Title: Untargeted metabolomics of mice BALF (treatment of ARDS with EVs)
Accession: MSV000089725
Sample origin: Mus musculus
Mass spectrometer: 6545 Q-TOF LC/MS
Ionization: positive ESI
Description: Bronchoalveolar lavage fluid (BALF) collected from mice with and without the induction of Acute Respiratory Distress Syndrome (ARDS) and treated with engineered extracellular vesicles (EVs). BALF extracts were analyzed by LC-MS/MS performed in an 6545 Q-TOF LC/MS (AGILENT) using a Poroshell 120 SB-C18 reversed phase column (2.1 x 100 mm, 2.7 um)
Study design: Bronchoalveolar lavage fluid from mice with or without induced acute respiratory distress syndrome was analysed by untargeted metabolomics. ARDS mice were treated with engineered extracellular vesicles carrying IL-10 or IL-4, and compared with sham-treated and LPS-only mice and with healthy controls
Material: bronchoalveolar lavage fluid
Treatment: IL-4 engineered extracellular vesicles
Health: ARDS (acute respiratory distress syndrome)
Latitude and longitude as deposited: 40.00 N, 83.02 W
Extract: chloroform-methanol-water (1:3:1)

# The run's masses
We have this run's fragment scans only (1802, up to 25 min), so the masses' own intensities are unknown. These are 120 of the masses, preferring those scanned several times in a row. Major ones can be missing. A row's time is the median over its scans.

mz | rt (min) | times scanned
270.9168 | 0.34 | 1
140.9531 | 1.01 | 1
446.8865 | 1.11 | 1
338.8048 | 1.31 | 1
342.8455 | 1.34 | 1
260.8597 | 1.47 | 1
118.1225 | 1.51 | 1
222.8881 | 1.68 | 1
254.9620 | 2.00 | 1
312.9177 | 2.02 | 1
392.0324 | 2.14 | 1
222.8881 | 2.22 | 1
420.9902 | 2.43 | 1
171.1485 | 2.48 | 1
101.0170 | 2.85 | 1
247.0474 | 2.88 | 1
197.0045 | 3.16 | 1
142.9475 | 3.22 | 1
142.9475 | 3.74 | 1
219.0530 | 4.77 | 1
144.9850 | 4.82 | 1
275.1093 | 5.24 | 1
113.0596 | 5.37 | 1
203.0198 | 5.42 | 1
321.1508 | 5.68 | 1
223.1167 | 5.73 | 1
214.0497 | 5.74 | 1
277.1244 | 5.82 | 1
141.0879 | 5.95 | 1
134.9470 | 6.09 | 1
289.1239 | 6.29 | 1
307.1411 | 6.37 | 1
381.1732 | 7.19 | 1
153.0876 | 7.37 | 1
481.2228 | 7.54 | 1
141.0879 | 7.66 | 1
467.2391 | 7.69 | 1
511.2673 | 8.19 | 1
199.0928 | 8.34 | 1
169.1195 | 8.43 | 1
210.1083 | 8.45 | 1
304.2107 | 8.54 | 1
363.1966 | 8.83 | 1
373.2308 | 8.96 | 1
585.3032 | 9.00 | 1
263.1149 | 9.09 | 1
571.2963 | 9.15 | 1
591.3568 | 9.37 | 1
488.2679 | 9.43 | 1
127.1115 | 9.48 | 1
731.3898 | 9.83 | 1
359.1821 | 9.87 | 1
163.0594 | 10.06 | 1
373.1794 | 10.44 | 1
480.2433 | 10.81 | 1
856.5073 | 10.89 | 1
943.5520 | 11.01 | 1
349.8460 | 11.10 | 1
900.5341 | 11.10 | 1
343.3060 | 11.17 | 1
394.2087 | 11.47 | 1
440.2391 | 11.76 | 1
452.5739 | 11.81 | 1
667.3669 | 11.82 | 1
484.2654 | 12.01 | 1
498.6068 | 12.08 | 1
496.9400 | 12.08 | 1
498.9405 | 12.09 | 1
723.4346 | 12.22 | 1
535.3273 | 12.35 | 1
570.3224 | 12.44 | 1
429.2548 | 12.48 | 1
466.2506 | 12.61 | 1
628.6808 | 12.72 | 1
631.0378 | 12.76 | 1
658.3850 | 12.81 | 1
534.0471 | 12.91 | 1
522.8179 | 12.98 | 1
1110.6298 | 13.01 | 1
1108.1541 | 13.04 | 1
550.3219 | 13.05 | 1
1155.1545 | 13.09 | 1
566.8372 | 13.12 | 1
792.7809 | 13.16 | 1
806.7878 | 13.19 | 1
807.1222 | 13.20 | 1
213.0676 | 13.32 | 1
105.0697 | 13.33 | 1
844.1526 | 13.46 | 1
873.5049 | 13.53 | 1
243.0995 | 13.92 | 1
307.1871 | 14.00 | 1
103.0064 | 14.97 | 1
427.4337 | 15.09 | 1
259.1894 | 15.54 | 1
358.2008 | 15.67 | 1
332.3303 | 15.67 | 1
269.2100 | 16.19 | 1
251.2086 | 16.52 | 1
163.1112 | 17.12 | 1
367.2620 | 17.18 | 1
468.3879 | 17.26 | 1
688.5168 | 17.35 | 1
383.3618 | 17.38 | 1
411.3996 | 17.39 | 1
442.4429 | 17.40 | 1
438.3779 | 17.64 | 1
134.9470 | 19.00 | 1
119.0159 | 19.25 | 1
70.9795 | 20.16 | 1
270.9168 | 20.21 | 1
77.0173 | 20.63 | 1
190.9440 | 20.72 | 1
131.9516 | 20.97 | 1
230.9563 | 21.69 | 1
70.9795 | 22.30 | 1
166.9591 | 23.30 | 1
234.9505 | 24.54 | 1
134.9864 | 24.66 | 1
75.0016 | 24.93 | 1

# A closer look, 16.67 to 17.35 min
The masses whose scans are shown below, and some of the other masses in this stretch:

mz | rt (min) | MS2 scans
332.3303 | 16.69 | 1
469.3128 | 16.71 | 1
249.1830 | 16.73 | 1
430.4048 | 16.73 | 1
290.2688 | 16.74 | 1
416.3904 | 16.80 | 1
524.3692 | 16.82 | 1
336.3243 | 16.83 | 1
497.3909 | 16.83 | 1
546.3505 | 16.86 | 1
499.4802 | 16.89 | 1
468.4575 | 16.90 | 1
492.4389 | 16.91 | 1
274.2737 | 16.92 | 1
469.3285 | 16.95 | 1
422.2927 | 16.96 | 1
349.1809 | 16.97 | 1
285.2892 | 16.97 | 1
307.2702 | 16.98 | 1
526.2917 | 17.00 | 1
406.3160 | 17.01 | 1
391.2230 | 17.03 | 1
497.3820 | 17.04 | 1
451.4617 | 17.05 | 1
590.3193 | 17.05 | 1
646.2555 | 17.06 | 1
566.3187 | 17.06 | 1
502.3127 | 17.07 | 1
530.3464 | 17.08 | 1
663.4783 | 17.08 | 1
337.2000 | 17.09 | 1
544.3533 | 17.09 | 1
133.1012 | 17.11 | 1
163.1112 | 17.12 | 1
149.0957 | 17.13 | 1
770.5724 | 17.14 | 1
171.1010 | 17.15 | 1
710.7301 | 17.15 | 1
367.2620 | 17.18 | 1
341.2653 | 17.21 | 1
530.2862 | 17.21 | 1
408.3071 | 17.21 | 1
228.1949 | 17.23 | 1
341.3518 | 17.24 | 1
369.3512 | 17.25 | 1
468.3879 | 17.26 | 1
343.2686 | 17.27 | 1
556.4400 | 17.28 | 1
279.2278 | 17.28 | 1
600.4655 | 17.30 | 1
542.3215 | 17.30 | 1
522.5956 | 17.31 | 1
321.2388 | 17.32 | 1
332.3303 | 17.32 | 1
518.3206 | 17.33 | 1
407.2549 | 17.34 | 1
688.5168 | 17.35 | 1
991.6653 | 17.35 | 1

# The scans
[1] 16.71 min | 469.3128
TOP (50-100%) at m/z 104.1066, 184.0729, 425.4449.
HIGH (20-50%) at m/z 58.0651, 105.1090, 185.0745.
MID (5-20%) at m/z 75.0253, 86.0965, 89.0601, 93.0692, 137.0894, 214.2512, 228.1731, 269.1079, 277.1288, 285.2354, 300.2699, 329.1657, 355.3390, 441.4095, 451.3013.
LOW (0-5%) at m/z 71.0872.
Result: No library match. No formula scored well.

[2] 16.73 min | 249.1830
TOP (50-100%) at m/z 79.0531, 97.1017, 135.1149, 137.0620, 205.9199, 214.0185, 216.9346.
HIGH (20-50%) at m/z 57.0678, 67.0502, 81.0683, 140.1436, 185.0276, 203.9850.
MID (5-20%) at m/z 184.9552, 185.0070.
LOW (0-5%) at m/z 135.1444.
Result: Ion formula probably C14H26NaO2+. This ion alone may not settle the call. Much of the strong signal is not assigned to this ion.

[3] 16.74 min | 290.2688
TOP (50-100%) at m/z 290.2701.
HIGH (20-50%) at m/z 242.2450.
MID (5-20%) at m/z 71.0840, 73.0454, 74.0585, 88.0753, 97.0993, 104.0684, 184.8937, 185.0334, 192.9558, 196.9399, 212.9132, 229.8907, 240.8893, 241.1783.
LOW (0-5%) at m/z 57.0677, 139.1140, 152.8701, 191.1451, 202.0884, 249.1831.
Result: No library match. No formula scored well.

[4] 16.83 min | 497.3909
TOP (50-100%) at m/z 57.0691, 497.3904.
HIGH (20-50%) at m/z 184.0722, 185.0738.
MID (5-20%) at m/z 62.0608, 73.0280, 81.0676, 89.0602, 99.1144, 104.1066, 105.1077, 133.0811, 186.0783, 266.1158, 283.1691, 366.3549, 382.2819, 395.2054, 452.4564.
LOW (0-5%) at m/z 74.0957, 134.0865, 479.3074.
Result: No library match. No formula scored well.

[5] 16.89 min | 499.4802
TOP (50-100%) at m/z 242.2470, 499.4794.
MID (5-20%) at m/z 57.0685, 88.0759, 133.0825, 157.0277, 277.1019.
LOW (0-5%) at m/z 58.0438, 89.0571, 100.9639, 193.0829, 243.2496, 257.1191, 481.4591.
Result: Ion formula probably C30H63N2O3+. Confidence 0.52.
Annotated peaks: 88.0759 = C4H10NO+ | 242.2470 = C15H32NO+ | 499.4794 = C30H63N2O3+ precursor
Possible structures for C30H62N2O3 [M+H]+ (probability): CC(C)(C)COCCCOC1CN(C(C)(C)CCC(C)(C)CCCCOCCCNC(C)(C)C)C1: 14% | other: 86%

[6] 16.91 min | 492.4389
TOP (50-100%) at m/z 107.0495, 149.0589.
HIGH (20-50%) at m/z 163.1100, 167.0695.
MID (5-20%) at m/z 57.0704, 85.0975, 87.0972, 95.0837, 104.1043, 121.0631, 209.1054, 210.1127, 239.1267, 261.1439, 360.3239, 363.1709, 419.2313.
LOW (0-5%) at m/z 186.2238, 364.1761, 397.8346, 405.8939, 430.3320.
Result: [M+NH4]+ of C31H54O3; a weak lead is octadecyl 3-(3-tert-butyl-4-hydroxyphenyl)propanoate, CCCCCCCCCCCCCCCCCCOC(=O)CCc1ccc(O)c(C(C)(C)C)c1 or something close to it. Confidence 0.63. Class: Fatty Acyls.
Annotated peaks: 57.0704 = C4H9+ | 107.0495 = C7H7O+ | 149.0589 = C9H9O2+ | 163.1100 = C11H15O+ | 167.0695 = C9H11O3+ | 210.1127 = C11H16NO3+ | 360.3239 = C24H42NO+

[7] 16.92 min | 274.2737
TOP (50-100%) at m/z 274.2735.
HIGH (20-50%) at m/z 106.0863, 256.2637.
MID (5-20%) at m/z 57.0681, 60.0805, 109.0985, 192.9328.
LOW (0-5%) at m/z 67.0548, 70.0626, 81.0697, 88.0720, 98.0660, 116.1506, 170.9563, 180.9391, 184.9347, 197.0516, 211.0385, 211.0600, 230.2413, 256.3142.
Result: Ion C16H36NO2+, likely [M+H]+ of C16H35NO2; structure open. Confidence 0.86.
Annotated peaks: 60.0805 = C3H10N+ | 67.0548 = C5H7+ | 81.0697 = C6H9+ | 106.0863 = C4H12NO2+ | 256.2637 = C16H34NO+ (loss of H2O) | 274.2735 = C16H36NO2+ precursor
Possible structures (probability): Lauryldiethanolamine, CCCCCCCCCCCCN(CCO)CCO as [M+H]+: 29% | Palmitic acid, CCCCCCCCCCCCCCCC(=O)O as [M+NH4]+: 5% | other: 66%

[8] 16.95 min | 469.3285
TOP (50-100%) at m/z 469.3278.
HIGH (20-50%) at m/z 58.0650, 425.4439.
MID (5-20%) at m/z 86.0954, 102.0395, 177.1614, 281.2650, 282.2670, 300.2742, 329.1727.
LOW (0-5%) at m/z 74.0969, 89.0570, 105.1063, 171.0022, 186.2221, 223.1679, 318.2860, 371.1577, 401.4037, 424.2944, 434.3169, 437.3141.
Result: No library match. No formula scored well.

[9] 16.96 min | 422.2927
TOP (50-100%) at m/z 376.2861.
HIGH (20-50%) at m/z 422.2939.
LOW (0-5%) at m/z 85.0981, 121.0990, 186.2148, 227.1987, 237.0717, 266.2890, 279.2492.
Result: Ion formula probably C21H44NO5S+. Confidence 0.81. Class: Carboxylic acids and derivatives.
Annotated peaks: 227.1987 = C14H27O2+ | 376.2861 = C20H42NO3S+ (loss of CH2O2) | 422.2939 = C21H44NO5S+ precursor

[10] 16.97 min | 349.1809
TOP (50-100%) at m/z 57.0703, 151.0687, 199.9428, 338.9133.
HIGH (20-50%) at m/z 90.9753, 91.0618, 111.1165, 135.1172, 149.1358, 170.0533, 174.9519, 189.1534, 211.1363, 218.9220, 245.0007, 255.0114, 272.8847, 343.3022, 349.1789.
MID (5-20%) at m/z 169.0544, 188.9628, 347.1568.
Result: Ion formula probably C20H29O3S+. Much of the strong signal is not assigned to this ion.

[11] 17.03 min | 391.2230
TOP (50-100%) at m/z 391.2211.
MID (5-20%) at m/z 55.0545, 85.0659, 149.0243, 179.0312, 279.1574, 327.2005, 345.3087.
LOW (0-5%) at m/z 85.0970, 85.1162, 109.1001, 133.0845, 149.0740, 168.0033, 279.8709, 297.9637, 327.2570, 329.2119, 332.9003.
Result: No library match. No formula scored well.

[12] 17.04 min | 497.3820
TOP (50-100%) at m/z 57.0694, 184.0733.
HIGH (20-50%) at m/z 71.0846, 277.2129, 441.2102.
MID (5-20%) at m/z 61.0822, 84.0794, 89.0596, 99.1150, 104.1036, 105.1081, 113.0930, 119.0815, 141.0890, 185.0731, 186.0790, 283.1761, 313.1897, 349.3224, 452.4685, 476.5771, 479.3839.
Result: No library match. No formula scored well.

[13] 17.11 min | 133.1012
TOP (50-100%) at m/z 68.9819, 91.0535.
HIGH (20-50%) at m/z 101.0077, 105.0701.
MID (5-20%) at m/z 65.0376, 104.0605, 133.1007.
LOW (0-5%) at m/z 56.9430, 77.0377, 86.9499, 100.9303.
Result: Ion formula probably C10H13+. Possibly formed in the source. Much of the strong signal is not assigned to this ion.

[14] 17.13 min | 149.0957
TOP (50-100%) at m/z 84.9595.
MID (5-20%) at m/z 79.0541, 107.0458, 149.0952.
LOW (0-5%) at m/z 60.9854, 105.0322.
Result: Ion formula probably C10H13O+. Possibly formed in the source. Much of the strong signal is not assigned to this ion.

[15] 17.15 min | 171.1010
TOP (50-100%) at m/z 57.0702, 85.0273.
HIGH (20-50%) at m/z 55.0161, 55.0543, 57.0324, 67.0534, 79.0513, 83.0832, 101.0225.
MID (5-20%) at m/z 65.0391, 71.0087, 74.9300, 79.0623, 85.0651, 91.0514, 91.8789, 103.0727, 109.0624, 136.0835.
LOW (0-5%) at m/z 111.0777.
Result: Ion C9H15O3+, likely [M+H]+ of C9H14O3; structure open. Confidence 0.70.
Annotated peaks: 55.0543 = C4H7+ | 57.0324 = C3H5O+ | 57.0702 = C4H9+ | 65.0391 = C5H5+ | 67.0534 = C5H7+ | 85.0273 = C4H5O2+ (loss of C5H10O) | 85.0651 = C5H9O+ (loss of C4H6O2) | 101.0225 = C4H5O3+ (loss of C5H10)

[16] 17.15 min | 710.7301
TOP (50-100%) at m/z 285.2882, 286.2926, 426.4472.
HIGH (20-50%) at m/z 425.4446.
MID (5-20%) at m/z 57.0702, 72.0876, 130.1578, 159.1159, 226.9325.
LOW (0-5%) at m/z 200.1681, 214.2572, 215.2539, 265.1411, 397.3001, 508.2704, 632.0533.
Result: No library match. No formula scored well.

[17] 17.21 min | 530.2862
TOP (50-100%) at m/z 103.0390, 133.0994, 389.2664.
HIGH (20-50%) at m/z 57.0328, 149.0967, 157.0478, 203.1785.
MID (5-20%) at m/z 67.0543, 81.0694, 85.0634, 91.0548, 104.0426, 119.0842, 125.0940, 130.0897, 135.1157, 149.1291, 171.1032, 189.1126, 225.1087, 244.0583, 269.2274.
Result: Ion formula probably C26H45NO8P+.
Annotated peaks: 57.0328 = C3H5O+ | 67.0543 = C5H7+ | 81.0694 = C6H9+ | 85.0634 = C5H9O+ | 103.0390 = C4H7O3+ | 119.0842 = C9H11+ | 135.1157 = C10H15+ | 157.0478 = C7H9O4+ | 171.1032 = C12H13N+• | 203.1785 = C15H23+ | 389.2664 = C24H37O4+

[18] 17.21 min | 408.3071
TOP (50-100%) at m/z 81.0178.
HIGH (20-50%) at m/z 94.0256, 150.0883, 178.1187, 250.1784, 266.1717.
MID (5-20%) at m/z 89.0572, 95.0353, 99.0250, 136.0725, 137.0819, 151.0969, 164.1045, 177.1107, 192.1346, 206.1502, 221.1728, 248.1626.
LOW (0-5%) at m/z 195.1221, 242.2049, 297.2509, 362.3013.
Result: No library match. Ranked ion formulas (unconfirmed): C24H42NO4+ 0.26.

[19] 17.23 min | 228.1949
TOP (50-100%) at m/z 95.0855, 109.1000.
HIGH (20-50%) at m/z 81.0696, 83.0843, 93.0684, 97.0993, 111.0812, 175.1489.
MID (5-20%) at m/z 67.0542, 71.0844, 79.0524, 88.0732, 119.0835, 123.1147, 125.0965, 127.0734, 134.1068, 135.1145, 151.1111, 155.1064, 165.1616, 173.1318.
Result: Ion formula probably C13H26NO2+. The call may need more than this one scan. Confidence 0.84.
Annotated peaks: 67.0542 = C5H7+ | 71.0844 = C5H11+ | 81.0696 = C6H9+ | 83.0843 = C6H11+ | 95.0855 = C7H11+ | 109.1000 = C8H13+ | 151.1111 = C10H15O+ | 155.1064 = C9H15O2+ (loss of C4H11N)

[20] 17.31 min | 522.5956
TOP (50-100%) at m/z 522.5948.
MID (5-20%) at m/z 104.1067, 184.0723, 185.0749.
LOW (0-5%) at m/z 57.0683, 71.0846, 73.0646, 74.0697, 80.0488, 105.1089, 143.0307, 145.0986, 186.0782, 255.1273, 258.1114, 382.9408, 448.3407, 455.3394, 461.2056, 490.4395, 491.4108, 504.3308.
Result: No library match. No formula scored well.

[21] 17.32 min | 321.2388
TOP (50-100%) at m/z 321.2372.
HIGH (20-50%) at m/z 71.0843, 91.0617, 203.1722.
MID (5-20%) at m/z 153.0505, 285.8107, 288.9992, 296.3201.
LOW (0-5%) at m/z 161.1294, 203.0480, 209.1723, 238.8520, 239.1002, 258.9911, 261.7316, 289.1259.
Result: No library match. No formula scored well.

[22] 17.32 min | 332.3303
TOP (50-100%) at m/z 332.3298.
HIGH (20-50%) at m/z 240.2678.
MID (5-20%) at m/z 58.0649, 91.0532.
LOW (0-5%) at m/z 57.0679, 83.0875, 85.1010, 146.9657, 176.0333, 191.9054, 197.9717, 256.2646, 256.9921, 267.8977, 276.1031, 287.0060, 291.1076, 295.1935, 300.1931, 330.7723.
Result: [M]+ of C23H42N; a weak lead is Benzyl-dimethyl-tetradecylammonium, CCCCCCCCCCCCCC[N+](C)(C)Cc1ccccc1 or something close to it. Confidence 0.52. Class: Benzene and substituted derivatives. A better scan would help confirm this.
Annotated peaks: 58.0649 = C3H8N+ | 85.1010 = C6H13+ | 91.0532 = C7H7+ | 240.2678 = C16H34N+ (loss of C7H8) | 332.3298 = C23H42N+ precursor
Possible structures for C23H42N [M]+ (probability): Benzyl-dimethyl-tetradecylammonium, CCCCCCCCCCCCCC[N+](C)(C)Cc1ccccc1: 30% | other: 70%

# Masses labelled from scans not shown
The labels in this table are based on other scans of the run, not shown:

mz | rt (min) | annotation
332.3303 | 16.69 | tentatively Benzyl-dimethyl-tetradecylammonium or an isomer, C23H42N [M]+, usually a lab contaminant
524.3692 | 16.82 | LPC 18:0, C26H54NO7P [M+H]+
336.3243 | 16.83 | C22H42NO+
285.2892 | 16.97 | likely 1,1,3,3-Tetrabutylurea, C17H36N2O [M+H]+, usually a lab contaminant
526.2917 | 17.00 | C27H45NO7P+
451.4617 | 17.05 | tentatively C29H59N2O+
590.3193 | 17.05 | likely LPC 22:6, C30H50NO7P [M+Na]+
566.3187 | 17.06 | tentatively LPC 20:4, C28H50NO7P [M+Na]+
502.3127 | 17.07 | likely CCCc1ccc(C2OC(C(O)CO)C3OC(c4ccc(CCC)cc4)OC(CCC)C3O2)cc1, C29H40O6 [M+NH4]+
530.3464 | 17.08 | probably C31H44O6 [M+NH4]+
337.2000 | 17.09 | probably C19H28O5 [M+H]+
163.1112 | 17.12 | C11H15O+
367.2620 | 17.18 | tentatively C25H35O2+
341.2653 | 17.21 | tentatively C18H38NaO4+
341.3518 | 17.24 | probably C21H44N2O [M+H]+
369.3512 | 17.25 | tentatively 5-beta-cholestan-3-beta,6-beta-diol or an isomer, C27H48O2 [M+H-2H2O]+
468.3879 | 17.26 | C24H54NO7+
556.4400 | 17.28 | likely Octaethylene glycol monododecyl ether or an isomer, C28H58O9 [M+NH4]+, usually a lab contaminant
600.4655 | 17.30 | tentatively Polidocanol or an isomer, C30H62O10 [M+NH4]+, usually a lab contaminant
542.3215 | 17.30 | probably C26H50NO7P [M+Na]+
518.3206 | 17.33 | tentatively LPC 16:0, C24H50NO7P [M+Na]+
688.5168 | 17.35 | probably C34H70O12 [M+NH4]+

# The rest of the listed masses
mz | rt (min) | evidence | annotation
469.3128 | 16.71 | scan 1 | unlabelled
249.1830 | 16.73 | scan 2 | tentatively C14H26NaO2+ (the spectrum may be mixed)
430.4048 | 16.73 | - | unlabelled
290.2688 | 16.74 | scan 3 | unlabelled
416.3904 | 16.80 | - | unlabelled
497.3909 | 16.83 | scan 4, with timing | probably [M+Na]+ of the molecule that gives 492.4389 (C31H54O3), usually a lab contaminant
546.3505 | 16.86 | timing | probably [M+Na]+ of the molecule that gives 524.3692 (LPC 18:0)
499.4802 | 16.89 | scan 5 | tentatively C30H63N2O3+
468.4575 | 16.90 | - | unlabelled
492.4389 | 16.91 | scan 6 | tentatively octadecyl 3-(3-tert-butyl-4-hydroxyphenyl)propanoate or an isomer, C31H54O3 [M+NH4]+, usually a lab contaminant
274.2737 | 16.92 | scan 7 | probably C16H35NO2 [M+H]+
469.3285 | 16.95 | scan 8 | unlabelled
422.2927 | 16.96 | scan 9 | tentatively C21H44NO5S+
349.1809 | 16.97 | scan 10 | tentatively C20H29O3S+ (the spectrum may be mixed)
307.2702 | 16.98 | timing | probably [M+Na]+ of the molecule that gives 285.2892 (likely 1,1,3,3-Tetrabutylurea), usually a lab contaminant
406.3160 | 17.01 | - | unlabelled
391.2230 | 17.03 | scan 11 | unlabelled
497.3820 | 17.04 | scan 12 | unlabelled
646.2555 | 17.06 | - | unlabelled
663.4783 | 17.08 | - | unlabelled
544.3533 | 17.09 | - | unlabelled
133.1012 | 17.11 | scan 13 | tentatively C10H13+ (the spectrum may be mixed)
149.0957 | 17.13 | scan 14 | tentatively C10H13O+ (the spectrum may be mixed)
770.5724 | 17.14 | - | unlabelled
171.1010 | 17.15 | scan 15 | probably C9H14O3 [M+H]+
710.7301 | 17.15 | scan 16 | unlabelled
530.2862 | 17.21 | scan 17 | tentatively C26H45NO8P+
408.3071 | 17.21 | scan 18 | unlabelled
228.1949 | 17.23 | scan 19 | tentatively C13H26NO2+
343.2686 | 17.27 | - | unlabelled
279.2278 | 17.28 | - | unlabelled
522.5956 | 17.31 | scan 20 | unlabelled
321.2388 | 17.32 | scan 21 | unlabelled
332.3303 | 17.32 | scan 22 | tentatively Benzyl-dimethyl-tetradecylammonium or an isomer, C23H42N [M]+, usually a lab contaminant
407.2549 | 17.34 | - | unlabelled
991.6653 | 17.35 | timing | probably [2M+H]+ of the molecule that gives 518.3206 (tentatively LPC 16:0)

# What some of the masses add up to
- At 16.82 min, 2 masses probably come from one molecule, LPC 18:0 (C26H54NO7P): 524.3692 [M+H]+ and 546.3505 [M+Na]+.
- At 16.91 min, 2 masses probably come from one molecule, tentatively octadecyl 3-(3-tert-butyl-4-hydroxyphenyl)propanoate or an isomer (C31H54O3), usually a lab contaminant: 492.4389 [M+NH4]+ and 497.3909 [M+Na]+.
- At 16.97 min, 2 masses probably come from one molecule, likely 1,1,3,3-Tetrabutylurea (C17H36N2O), usually a lab contaminant: 285.2892 [M+H]+ and 307.2702 [M+Na]+.
- At 17.33 min, 2 masses probably come from one molecule, tentatively LPC 16:0 (C24H50NO7P): 518.3206 [M+Na]+ and 991.6653 [2M+H]+.